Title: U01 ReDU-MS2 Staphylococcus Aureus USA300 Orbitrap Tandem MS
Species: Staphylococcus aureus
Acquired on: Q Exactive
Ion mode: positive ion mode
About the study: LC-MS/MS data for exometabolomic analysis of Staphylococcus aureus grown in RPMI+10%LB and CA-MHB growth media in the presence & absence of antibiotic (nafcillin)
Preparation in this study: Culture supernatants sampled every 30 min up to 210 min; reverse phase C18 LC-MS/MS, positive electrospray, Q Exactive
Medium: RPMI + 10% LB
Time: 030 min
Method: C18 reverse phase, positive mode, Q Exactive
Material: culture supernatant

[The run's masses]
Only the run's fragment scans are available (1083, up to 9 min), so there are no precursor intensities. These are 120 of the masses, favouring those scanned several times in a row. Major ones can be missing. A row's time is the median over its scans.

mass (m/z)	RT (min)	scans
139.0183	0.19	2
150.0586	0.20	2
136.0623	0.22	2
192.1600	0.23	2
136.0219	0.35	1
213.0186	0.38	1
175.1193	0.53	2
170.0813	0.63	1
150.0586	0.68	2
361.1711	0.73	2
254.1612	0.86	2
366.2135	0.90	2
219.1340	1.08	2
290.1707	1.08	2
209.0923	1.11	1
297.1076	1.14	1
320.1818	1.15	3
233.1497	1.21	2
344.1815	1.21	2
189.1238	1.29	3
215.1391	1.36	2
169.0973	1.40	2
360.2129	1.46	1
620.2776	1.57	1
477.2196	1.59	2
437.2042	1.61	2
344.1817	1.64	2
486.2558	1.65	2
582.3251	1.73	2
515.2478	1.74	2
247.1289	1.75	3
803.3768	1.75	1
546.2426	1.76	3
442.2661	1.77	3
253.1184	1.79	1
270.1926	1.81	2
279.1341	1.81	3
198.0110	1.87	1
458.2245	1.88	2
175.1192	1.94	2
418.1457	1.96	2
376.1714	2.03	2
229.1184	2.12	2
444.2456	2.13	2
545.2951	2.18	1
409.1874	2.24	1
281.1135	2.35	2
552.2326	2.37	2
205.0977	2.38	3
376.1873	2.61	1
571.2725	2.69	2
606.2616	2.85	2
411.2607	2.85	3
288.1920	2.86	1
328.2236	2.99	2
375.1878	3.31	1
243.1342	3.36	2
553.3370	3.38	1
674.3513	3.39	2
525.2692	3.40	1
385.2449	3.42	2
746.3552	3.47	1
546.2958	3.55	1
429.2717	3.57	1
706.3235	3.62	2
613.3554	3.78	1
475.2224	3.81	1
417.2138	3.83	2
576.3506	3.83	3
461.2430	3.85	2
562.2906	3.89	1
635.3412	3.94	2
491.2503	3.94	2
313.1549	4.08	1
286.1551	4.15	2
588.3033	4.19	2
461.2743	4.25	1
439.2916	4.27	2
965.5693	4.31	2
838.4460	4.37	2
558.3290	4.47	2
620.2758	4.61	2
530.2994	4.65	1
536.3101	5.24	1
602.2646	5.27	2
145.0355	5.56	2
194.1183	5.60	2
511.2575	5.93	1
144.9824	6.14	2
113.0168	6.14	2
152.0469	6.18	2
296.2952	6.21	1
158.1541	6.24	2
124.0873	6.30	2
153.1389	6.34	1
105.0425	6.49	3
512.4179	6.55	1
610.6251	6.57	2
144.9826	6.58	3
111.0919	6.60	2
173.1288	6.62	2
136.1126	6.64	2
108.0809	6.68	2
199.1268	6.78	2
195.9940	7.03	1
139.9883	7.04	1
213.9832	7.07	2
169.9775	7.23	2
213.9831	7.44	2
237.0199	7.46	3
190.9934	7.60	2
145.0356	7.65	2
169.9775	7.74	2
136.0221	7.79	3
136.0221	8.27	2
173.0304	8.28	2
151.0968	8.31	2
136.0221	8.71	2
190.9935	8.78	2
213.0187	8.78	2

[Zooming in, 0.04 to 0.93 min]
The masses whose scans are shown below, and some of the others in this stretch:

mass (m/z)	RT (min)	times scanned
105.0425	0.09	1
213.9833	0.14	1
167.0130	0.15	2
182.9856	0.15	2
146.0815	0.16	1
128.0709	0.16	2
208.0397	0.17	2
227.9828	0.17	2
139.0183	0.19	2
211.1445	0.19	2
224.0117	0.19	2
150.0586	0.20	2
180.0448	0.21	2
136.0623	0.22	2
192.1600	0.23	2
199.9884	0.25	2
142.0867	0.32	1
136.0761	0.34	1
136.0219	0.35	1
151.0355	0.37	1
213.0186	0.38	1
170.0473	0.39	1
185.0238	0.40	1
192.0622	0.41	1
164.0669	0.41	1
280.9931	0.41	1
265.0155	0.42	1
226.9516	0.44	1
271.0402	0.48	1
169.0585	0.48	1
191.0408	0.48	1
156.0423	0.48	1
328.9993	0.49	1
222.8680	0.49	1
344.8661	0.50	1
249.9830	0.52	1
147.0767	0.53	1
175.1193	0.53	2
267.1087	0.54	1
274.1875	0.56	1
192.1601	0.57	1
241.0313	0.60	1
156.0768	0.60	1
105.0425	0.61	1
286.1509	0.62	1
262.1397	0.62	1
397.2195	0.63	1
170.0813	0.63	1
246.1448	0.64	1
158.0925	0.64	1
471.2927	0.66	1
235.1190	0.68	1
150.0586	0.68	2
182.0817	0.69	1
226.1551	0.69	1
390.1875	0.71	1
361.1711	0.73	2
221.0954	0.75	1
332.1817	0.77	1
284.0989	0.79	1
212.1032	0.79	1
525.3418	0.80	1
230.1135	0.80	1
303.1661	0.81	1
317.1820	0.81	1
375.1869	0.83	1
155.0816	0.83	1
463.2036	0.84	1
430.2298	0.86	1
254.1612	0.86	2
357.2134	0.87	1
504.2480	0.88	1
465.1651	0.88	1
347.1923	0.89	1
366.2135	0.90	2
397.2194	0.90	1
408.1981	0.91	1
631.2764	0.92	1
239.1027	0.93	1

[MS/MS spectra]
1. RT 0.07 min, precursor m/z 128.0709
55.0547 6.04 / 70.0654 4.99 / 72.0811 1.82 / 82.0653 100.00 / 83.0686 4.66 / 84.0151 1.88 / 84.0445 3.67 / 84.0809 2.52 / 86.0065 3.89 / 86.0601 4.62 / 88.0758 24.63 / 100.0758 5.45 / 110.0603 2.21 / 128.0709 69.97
C6H10NO2+; most likely C6H9NO2 as [M+H]+. No structure assigned. Likely class: Carboxylic acids and derivatives.
Possible structures for C6H9NO2 [M+H]+ (probability): 2,3,4,5-tetrahydropyridine-2-carboxylic acid, O=C(O)C1CCCC=N1, p=0.07; 4-methyl-2,3-dihydro-1H-pyrrole-2-carboxylic acid, CC1=CNC(C(=O)O)C1, p=0.06; none of these, p=0.87
Annotated peaks: 55.0547: C4H7+ (C2H3NO2 lost); 70.0654: C4H8N+ (C2H2O2 lost); 82.0653: C5H8N+ (CH2O2 lost); 86.0601: C4H8NO+ (C2H2O lost); 100.0758: C5H10NO+ (CO lost); 128.0709: precursor

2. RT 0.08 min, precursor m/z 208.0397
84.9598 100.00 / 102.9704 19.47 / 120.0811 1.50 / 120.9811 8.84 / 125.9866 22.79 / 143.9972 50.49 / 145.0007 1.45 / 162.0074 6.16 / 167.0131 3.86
Likely calcium adduct ion: CaC7H10N3O2+.

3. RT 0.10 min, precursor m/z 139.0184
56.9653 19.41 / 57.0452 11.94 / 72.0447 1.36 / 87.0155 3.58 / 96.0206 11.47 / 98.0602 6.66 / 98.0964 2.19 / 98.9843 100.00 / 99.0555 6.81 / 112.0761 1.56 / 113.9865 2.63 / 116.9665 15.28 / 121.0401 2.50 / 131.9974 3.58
Fragments with one fitting formula: 57.0452 C2H5N2+.

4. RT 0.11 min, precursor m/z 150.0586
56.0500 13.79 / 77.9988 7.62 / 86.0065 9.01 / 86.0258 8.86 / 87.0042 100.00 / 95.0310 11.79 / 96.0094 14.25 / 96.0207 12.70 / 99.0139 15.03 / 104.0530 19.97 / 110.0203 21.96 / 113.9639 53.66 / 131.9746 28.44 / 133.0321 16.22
Ion formula C5H12NO2S+; adduct and structure open. Much of the strong signal is not assigned to this ion.

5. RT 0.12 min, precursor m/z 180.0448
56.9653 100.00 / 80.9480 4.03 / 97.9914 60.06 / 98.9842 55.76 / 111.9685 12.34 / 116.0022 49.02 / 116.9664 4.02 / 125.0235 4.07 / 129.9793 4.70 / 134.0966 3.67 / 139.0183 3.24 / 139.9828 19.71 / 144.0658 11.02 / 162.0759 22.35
Likely calcium adduct ion: CaC6H10N3O+.

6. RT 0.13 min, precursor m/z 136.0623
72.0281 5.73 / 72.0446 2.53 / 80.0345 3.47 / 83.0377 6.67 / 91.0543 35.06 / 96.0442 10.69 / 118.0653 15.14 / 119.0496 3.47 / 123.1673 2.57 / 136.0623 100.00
Tentative composition C5H6N5+.

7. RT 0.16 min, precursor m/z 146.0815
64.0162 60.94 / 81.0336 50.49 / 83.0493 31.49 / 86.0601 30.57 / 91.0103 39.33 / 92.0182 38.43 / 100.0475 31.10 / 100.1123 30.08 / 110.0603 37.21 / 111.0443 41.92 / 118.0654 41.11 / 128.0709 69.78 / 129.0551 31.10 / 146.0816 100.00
Ion formula C6H12NO3+; adduct and structure open.
Annotated peaks: 81.0336: C5H5O+; 83.0493: C5H7O+ (CH5NO2 lost); 86.0601: C4H8NO+ (C2H4O2 lost); 110.0603: C6H8NO+ (2 H2O lost); 111.0443: C6H7O2+ (H2O + NH3 lost); 128.0709: C6H10NO2+ (H2O lost); 129.0551: C6H9O3+ (NH3 lost); 146.0816: precursor

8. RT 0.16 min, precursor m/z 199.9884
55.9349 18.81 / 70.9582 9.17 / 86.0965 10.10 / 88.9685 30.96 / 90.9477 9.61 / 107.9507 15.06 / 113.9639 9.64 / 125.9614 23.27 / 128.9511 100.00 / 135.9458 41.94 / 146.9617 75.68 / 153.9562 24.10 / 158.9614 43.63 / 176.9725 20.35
Reads as inorganic or metal-containing ion.

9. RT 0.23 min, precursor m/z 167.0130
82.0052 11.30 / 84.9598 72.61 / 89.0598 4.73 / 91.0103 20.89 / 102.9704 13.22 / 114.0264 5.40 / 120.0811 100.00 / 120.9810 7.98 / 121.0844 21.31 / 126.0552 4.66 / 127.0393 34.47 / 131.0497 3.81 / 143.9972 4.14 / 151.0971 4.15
Likely calcium adduct ion: CaC5H7N2O2+. This scan alone may not settle the call.

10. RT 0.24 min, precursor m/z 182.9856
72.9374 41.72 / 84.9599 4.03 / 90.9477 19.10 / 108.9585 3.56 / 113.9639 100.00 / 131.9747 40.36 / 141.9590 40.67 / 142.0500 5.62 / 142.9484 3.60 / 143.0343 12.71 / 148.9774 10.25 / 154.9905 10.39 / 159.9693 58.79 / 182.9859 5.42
Reads as inorganic or metal-containing ion.

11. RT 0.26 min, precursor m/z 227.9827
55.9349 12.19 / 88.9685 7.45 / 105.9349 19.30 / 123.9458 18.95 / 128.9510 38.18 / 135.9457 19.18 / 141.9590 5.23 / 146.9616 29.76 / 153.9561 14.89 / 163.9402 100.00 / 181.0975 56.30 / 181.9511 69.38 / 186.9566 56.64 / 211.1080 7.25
Reads as inorganic or metal-containing ion.

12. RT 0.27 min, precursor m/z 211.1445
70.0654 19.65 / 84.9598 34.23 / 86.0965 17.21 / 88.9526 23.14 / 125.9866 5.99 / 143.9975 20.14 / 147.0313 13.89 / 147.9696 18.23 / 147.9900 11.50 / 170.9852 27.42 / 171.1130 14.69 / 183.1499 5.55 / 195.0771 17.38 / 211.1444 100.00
C11H19N2O2+; most likely C11H18N2O2 as [M+H]+. No structure assigned. Much of the strong signal is not assigned to this ion.

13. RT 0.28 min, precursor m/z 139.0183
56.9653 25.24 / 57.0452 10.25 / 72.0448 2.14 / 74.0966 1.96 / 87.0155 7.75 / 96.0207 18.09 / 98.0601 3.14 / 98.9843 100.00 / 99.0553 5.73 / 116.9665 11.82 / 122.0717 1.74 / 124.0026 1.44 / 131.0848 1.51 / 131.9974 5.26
Reads as inorganic or metal-containing ion. This scan alone may not settle the call.

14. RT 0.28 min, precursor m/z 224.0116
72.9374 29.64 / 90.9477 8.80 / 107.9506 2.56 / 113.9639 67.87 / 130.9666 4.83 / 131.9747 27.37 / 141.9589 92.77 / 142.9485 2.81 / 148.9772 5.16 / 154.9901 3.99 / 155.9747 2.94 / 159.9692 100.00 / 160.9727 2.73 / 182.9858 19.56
Reads as inorganic or metal-containing ion.

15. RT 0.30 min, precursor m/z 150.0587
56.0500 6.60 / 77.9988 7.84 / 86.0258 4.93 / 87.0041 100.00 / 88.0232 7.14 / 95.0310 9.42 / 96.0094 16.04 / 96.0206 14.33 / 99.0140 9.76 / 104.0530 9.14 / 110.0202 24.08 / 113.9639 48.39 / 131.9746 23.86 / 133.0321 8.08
Ion formula C5H12NO2S+; adduct and structure open. Much of the strong signal is not assigned to this ion.

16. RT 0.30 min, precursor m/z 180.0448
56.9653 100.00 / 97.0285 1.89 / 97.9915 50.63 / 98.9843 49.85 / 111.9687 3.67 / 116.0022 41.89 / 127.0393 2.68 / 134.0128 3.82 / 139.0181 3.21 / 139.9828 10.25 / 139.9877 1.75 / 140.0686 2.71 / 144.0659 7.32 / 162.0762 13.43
Likely calcium adduct ion: CaC6H10N3O+.

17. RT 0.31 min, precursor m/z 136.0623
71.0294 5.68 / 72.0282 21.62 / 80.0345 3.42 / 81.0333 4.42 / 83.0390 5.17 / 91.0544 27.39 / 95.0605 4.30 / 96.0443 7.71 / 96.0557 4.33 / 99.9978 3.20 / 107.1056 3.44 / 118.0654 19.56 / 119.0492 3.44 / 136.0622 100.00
Tentative composition C5H6N5+.

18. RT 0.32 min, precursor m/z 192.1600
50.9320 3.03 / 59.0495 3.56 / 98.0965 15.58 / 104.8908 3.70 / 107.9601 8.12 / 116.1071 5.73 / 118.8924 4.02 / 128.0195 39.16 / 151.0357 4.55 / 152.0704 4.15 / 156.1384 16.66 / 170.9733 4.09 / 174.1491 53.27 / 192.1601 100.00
Likely Triisopropanolamine, CC(O)CN(CC(C)O)CC(C)O (C9H21NO3, [M+H]+). Likely class: Organonitrogen compounds.
Possible structures for C9H21NO3 [M+H]+ (probability): Triisopropanolamine, CC(O)CN(CC(C)O)CC(C)O, p=0.89; none of these, p=0.11
Annotated peaks: 59.0495: C3H7O+; 98.0965: C6H12N+; 116.1071: C6H14NO+ (C3H8O2 lost); 156.1384: C9H18NO+ (2 H2O lost); 174.1491: C9H20NO2+ (H2O lost); 192.1601: precursor

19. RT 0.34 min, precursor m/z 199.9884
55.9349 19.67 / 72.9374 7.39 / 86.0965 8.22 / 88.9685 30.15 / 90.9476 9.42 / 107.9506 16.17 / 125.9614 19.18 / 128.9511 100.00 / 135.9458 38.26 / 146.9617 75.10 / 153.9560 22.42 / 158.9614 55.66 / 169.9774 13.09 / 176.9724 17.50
Reads as inorganic or metal-containing ion.

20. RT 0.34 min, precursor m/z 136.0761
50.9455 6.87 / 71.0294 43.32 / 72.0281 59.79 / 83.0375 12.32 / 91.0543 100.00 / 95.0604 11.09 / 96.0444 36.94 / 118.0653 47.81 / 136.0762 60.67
Ion formula C8H10NO+; adduct and structure open.
Annotated peaks: 91.0543: C7H7+ (CH3NO lost); 96.0444: C5H6NO+ (C3H4 lost); 118.0653: C8H8N+ (H2O lost); 136.0762: precursor

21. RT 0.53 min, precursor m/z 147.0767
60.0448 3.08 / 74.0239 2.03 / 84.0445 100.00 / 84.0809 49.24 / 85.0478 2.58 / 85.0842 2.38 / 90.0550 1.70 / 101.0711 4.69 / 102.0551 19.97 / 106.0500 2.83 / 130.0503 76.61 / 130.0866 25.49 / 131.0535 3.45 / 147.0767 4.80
Level 2: Glutamine | C5H10N2O3 | [M+H]+ | NC(=O)CCC(N)C(=O)O. (Organic acids and derivatives / Carboxylic acids and derivatives).
Annotated peaks: 84.0445: C4H6NO+ (CH5NO2 lost); 101.0711: C4H9N2O+ (CH2O2 lost); 102.0551: C4H8NO2+ (CH3NO lost); 130.0503: C5H8NO3+ (NH3 lost); 147.0767: precursor

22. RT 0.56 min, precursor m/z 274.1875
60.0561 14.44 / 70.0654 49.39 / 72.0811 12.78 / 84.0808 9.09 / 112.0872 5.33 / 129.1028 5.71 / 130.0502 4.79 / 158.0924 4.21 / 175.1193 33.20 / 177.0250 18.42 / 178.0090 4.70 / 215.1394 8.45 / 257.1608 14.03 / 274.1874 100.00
C11H24N5O3+; most likely C11H23N5O3 as [M+H]+. No structure assigned. Likely class: Carboxylic acids and derivatives.
Possible structures for C11H23N5O3 [M+H]+ (probability): Arg-Val, CC(C)C(NC(=O)C(N)CCCNC(=N)N)C(=O)O, p=0.06; Valylarginine, CC(C)C(N)C(=O)NC(CCCNC(=N)N)C(=O)O, p=0.04; none of these, p=0.90
Annotated peaks: 70.0654: C4H8N+; 72.0811: C4H10N+; 84.0808: C5H10N+; 112.0872: C5H10N3+; 129.1028: C6H13N2O+; 130.0502: C5H8NO3+; 158.0924: C6H12N3O2+; 175.1193: C6H15N4O2+ (C5H9NO lost); 215.1394: C10H19N2O3+ (CH5N3 lost); 257.1608: C11H21N4O3+ (NH3 lost); 274.1874: precursor

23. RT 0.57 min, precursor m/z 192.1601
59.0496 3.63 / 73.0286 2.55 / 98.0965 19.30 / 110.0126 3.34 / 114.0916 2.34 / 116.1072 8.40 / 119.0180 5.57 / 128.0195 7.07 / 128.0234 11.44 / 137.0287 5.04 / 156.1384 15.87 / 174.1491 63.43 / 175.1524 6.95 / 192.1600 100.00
[M+H]+ of C9H21NO3. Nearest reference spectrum Triisopropanolamine, CC(O)CN(CC(C)O)CC(C)O; the fit is partial, so an isomer is as likely.
Annotated peaks: 59.0496: C3H7O+; 98.0965: C6H12N+; 114.0916: C6H12NO+; 116.1072: C6H14NO+ (C3H8O2 lost); 156.1384: C9H18NO+ (2 H2O lost); 174.1491: C9H20NO2+ (H2O lost); 192.1600: precursor

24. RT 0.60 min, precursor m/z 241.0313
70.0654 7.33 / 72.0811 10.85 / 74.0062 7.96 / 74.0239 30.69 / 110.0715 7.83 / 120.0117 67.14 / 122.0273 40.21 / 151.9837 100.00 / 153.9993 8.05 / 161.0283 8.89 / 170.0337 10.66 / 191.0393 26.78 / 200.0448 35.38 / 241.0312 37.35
Level 3: C6H12N2O4S2 | [M+H]+ | Cystine or isomer | NC(CSSCC(N)C(=O)O)C(=O)O. (Carboxylic acids and derivatives).
Annotated peaks: 74.0062: C2H4NS+; 74.0239: C2H4NO2+; 120.0117: C3H6NO2S+; 122.0273: C3H8NO2S+; 151.9837: C3H6NO2S2+ (C3H7NO2 lost); 153.9993: C3H8NO2S2+ (C3H5NO2 lost); 241.0312: precursor

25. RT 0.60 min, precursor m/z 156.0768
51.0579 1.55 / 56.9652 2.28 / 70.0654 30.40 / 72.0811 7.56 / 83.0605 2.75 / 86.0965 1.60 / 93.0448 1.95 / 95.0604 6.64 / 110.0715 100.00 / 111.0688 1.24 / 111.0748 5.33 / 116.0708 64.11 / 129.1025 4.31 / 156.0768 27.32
Ion formula C6H10N3O2+; adduct and structure open. Likely class: Carboxylic acids and derivatives.
Annotated peaks: 70.0654: C4H8N+ (C2H2N2O2 lost); 72.0811: C4H10N+ (C2N2O2 lost); 95.0604: C5H7N2+ (CH3NO2 lost); 110.0715: C5H8N3+ (CH2O2 lost); 116.0708: C5H10NO2+ (CN2 lost); 156.0768: precursor

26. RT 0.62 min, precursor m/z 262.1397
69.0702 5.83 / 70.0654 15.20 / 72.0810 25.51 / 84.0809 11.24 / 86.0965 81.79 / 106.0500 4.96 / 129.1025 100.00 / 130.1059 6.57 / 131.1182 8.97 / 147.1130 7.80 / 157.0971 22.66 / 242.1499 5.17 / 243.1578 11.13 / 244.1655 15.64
C10H20N3O5+; most likely C10H19N3O5 as [M+H]+. No structure assigned.
Annotated peaks: 69.0702: C5H9+; 70.0654: C4H8N+; 72.0810: C4H10N+; 84.0809: C5H10N+; 86.0965: C5H12N+; 106.0500: C3H8NO3+; 129.1025: C6H13N2O+; 131.1182: C6H15N2O+; 147.1130: C6H15N2O2+; 157.0971: C7H13N2O2+

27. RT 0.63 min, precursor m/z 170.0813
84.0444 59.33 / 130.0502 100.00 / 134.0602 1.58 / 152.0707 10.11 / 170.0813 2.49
Ion formula C8H12NO3+; adduct and structure open.
Annotated peaks: 84.0444: C4H6NO+ (C4H6O2 lost); 130.0502: C5H8NO3+ (C3H4 lost); 152.0707: C8H10NO2+ (H2O lost); 170.0813: precursor

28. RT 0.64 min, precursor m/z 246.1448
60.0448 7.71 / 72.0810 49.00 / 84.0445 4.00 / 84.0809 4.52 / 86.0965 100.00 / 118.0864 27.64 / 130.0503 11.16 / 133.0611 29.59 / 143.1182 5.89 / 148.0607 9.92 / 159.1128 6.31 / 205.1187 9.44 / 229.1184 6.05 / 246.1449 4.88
Ion formula C10H20N3O4+; adduct and structure open. Likely class: Carboxylic acids and derivatives.
Annotated peaks: 60.0448: C2H6NO+; 72.0810: C4H10N+; 84.0445: C4H6NO+; 84.0809: C5H10N+; 86.0965: C5H12N+; 118.0864: C5H12NO2+; 130.0503: C5H8NO3+; 133.0611: C4H9N2O3+; 143.1182: C7H15N2O+; 148.0607: C5H10NO4+ (C5H10N2 lost); 159.1128: C7H15N2O2+ (C3H5NO2 lost); 205.1187: C8H17N2O4+ (C2H3N lost); 229.1184: C10H17N2O4+ (NH3 lost); 246.1449: precursor

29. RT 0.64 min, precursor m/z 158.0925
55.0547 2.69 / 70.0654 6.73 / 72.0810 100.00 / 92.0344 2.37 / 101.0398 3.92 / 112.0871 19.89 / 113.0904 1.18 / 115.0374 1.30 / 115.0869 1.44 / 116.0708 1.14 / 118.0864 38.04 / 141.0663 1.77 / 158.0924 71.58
Ion formula C6H12N3O2+; adduct and structure open.
Annotated peaks: 70.0654: C4H8N+ (C2H4N2O2 lost); 72.0810: C4H10N+ (C2H2N2O2 lost); 112.0871: C5H10N3+ (CH2O2 lost); 118.0864: C5H12NO2+ (CN2 lost); 158.0924: precursor

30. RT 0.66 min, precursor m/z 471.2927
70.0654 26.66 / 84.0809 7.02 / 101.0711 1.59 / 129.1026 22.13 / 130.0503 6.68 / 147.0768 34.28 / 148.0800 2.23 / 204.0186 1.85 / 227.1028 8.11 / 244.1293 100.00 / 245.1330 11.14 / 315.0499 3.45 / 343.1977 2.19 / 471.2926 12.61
C21H39N6O6+; most likely C21H38N6O6 as [M+H]+. No structure assigned. Likely class: Carboxylic acids and derivatives.
Possible structures for C21H38N6O6 [M+H]+ (probability): CC(C)C(NC(=O)C(N)CCCCN)C(=O)N1CCCC1C(=O)NC(CCC(N)=O)C(=O)O (in silico), p=0.20; none of these, p=0.80
Annotated peaks: 70.0654: C4H8N+; 84.0809: C5H10N+; 129.1026: C6H13N2O+; 130.0503: C5H8NO3+; 147.0768: C5H11N2O3+; 227.1028: C10H15N2O4+; 244.1293: C10H18N3O4+; 471.2926: precursor

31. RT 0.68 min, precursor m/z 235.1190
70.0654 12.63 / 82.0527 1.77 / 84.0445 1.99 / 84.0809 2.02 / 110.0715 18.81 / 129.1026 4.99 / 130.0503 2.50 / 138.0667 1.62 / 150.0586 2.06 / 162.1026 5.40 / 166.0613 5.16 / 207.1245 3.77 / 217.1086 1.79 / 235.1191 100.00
Tentative: Cyclo(his-pro) (C11H14N4O2, [M+H]+), O=C1NC(Cc2cnc[nH]2)C(=O)N2CCCC12, or a close isomer. Compound class: Organic acids and derivatives / Carboxylic acids and derivatives.
Annotated peaks: 70.0654: C4H8N+; 110.0715: C5H8N3+; 138.0667: C6H8N3O+ (C5H7NO lost); 162.1026: C9H12N3+ (C2H3NO2 lost); 166.0613: C7H8N3O2+ (C4H7N lost); 207.1245: C10H15N4O+ (CO lost); 217.1086: C11H13N4O+ (H2O lost); 235.1191: precursor

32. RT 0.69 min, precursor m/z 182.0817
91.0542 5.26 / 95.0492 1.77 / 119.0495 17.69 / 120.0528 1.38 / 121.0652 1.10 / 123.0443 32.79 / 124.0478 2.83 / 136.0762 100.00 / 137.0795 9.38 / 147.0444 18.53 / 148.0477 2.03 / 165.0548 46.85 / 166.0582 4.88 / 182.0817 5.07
[M+H]+, C9H11NO3, NC(Cc1ccc(O)cc1)C(=O)O, Tyrosine [level 2]. Class: Carboxylic acids and derivatives.
Annotated peaks: 91.0542: C7H7+ (C2H5NO3 lost); 95.0492: C6H7O+ (C3H5NO2 lost); 119.0495: C8H7O+ (CH5NO2 lost); 121.0652: C8H9O+ (CH3NO2 lost); 123.0443: C7H7O2+ (C2H5NO lost); 136.0762: C8H10NO+ (CH2O2 lost); 147.0444: C9H7O2+ (H2O + NH3 lost); 165.0548: C9H9O3+ (NH3 lost); 182.0817: precursor

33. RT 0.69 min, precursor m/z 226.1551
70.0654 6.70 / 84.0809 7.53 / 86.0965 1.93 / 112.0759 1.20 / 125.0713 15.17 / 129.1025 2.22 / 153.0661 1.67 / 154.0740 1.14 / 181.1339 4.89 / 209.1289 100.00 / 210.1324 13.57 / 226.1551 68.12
C11H20N3O2+; most likely C11H19N3O2 as [M+H]+. No structure assigned. Likely class: Carboxylic acids and derivatives.
Possible structures for C11H19N3O2 [M+H]+ (probability): NCCCCC1NC(=O)C2CCCN2C1=O, p=0.40; none of these, p=0.60
Annotated peaks: 70.0654: C4H8N+; 84.0809: C5H10N+; 125.0713: C6H9N2O+; 181.1339: C10H17N2O+ (CH3NO lost); 209.1289: C11H17N2O2+ (NH3 lost); 226.1551: precursor

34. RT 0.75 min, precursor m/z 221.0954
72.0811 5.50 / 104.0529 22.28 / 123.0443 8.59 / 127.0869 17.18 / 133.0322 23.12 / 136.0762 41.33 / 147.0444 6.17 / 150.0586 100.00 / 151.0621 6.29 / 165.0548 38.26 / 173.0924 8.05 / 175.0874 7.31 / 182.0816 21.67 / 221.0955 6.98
C8H17N2O3S+; most likely C8H16N2O3S as [M+H]+. No structure assigned. Likely class: Carboxylic acids and derivatives.
Possible structures for C8H16N2O3S [M+H]+ (probability): Alanyl-methionine, CSCCC(NC(=O)C(C)N)C(=O)O, p=0.44; none of these, p=0.56
Annotated peaks: 72.0811: C4H10N+; 104.0529: C4H10NS+; 123.0443: C7H7O2+; 127.0869: C6H11N2O+ (C2H6O2S lost); 133.0322: C5H9O2S+ (C3H8N2O lost); 136.0762: C8H10NO+; 150.0586: C5H12NO2S+ (C3H5NO lost); 173.0924: C7H13N2O3+ (CH4S lost); 221.0955: precursor

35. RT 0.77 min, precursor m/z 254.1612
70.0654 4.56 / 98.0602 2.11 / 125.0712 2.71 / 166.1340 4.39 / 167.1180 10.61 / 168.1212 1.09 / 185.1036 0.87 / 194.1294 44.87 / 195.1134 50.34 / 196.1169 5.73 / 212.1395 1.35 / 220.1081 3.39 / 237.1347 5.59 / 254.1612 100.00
Tentatively Verpacamide A, NC(N)=NCCCC1NC(=O)C2CCCN2C1=O or a related isomer (C11H19N5O2, [M+H]+). Likely class: Carboxylic acids and derivatives.
Annotated peaks: 70.0654: C4H8N+; 98.0602: C5H8NO+; 125.0712: C6H9N2O+; 166.1340: C9H16N3+ (C2H4N2O2 lost); 167.1180: C9H15N2O+ (C2H5N3O lost); 194.1294: C10H16N3O+ (CH4N2O lost); 195.1134: C10H15N2O2+ (CH5N3 lost); 237.1347: C11H17N4O2+ (NH3 lost); 254.1612: precursor

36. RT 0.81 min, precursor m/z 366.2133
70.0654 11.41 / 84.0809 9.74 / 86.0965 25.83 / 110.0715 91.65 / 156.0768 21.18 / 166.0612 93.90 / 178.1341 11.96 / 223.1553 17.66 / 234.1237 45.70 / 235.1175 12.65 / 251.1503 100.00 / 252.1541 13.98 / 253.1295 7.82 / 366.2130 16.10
Tentatively CC(C)CC(N)C(=O)NC(Cc1cnc[nH]1)C(=O)N1CCCC1C(=O)O or a related isomer (C17H27N5O4, [M+H]+).
Possible structures for C17H27N5O4 [M+H]+ (probability): CC(C)CC(N)C(=O)NC(Cc1cnc[nH]1)C(=O)N1CCCC1C(=O)O, p=0.39; CCC(C)C(N)C(=O)NC(Cc1cnc[nH]1)C(=O)N1CCCC1C(=O)O, p=0.17; none of these, p=0.44
Annotated peaks: 70.0654: C4H8N+; 84.0809: C5H10N+; 86.0965: C5H12N+; 110.0715: C5H8N3+; 156.0768: C6H10N3O2+; 166.0612: C7H8N3O2+; 178.1341: C10H16N3+; 223.1553: C11H19N4O+; 234.1237: C12H16N3O2+; 251.1503: C12H19N4O2+; 253.1295: C11H17N4O3+; 366.2130: precursor

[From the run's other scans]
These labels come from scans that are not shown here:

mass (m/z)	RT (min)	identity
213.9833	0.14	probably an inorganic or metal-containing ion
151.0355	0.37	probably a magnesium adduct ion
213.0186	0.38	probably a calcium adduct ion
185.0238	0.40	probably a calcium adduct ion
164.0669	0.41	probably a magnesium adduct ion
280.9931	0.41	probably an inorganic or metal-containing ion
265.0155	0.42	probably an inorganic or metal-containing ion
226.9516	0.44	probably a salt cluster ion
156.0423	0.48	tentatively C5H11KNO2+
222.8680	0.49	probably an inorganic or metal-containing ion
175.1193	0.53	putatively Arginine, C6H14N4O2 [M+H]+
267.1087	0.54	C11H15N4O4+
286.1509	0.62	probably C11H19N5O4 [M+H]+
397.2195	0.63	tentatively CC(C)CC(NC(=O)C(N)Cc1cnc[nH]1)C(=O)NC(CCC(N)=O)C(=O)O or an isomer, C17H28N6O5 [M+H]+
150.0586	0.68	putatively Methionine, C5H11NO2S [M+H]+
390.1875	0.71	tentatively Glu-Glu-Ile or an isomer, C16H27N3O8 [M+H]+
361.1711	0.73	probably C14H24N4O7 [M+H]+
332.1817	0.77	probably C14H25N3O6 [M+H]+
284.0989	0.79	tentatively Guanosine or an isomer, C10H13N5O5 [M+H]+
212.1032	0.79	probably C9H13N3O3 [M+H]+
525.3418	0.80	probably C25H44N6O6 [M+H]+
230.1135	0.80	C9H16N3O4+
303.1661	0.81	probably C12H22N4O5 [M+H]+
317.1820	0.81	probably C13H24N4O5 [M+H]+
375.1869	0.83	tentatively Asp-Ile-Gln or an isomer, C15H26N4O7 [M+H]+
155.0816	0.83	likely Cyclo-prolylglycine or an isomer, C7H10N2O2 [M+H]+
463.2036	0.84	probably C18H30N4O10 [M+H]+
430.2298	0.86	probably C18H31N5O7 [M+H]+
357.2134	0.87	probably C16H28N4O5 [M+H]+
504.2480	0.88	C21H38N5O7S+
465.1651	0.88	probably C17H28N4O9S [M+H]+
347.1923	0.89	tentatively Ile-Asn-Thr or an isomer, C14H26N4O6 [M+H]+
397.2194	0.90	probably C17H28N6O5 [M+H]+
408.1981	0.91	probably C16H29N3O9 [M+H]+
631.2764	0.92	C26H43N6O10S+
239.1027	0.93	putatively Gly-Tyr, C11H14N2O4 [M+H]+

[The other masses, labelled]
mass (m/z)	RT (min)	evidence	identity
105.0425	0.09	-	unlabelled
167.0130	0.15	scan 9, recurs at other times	probably a calcium adduct ion (perhaps background, or a peak's tail)
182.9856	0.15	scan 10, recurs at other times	probably an inorganic or metal-containing ion (perhaps background, or a peak's tail)
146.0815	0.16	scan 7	C6H12NO3+
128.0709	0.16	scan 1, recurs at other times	probably C6H9NO2 [M+H]+ (perhaps background, or a peak's tail)
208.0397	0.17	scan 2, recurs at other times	probably a calcium adduct ion (perhaps background, or a peak's tail)
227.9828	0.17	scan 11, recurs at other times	probably an inorganic or metal-containing ion (perhaps background, or a peak's tail)
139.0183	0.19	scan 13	probably an inorganic or metal-containing ion
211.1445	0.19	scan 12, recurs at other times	probably C11H18N2O2 [M+H]+ (the spectrum may be mixed) (perhaps background, or a peak's tail)
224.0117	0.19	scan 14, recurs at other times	probably an inorganic or metal-containing ion (perhaps background, or a peak's tail)
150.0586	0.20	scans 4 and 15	probably C5H12NO2S+ (the spectrum may be mixed)
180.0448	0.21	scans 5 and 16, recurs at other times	probably a calcium adduct ion (perhaps background, or a peak's tail)
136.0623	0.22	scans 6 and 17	tentatively C5H6N5+
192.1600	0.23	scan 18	likely Triisopropanolamine, C9H21NO3 [M+H]+, usually a lab contaminant
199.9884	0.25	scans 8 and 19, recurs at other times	probably an inorganic or metal-containing ion (perhaps background, or a peak's tail)
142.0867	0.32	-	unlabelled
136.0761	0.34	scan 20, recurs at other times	C8H10NO+ (perhaps background, or a peak's tail)
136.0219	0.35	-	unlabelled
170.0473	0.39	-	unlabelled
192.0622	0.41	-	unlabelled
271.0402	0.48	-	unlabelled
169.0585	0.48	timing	probably [M+Na]+ of the molecule that gives 147.0767 (putatively Glutamine)
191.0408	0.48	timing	probably [M+2Na-H]+ of the molecule that gives 147.0767 (putatively Glutamine)
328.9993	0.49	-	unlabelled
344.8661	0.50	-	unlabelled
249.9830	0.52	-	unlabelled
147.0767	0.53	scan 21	putatively Glutamine, C5H10N2O3 [M+H]+
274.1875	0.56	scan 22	probably C11H23N5O3 [M+H]+
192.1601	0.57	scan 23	tentatively Triisopropanolamine or an isomer, C9H21NO3 [M+H]+, usually a lab contaminant
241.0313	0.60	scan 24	tentatively Cystine or an isomer, C6H12N2O4S2 [M+H]+
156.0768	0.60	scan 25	C6H10N3O2+
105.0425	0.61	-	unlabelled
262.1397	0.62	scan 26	probably C10H19N3O5 [M+H]+
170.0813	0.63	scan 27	C8H12NO3+
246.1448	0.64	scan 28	C10H20N3O4+
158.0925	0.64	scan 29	C6H12N3O2+
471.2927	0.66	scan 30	probably C21H38N6O6 [M+H]+
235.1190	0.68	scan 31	tentatively Cyclo(his-pro) or an isomer, C11H14N4O2 [M+H]+
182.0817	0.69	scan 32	putatively Tyrosine, C9H11NO3 [M+H]+
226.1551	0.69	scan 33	probably C11H19N3O2 [M+H]+
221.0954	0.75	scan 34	probably C8H16N2O3S [M+H]+
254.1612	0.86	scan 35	tentatively Verpacamide A or an isomer, C11H19N5O2 [M+H]+
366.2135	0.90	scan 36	tentatively CC(C)CC(N)C(=O)NC(Cc1cnc[nH]1)C(=O)N1CCCC1C(=O)O or an isomer, C17H27N5O4 [M+H]+

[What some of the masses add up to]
- At 0.53 min, 3 masses probably come from one molecule, putatively Glutamine (C5H10N2O3): 147.0767 [M+H]+, 169.0585 [M+Na]+ and 191.0408 [M+2Na-H]+.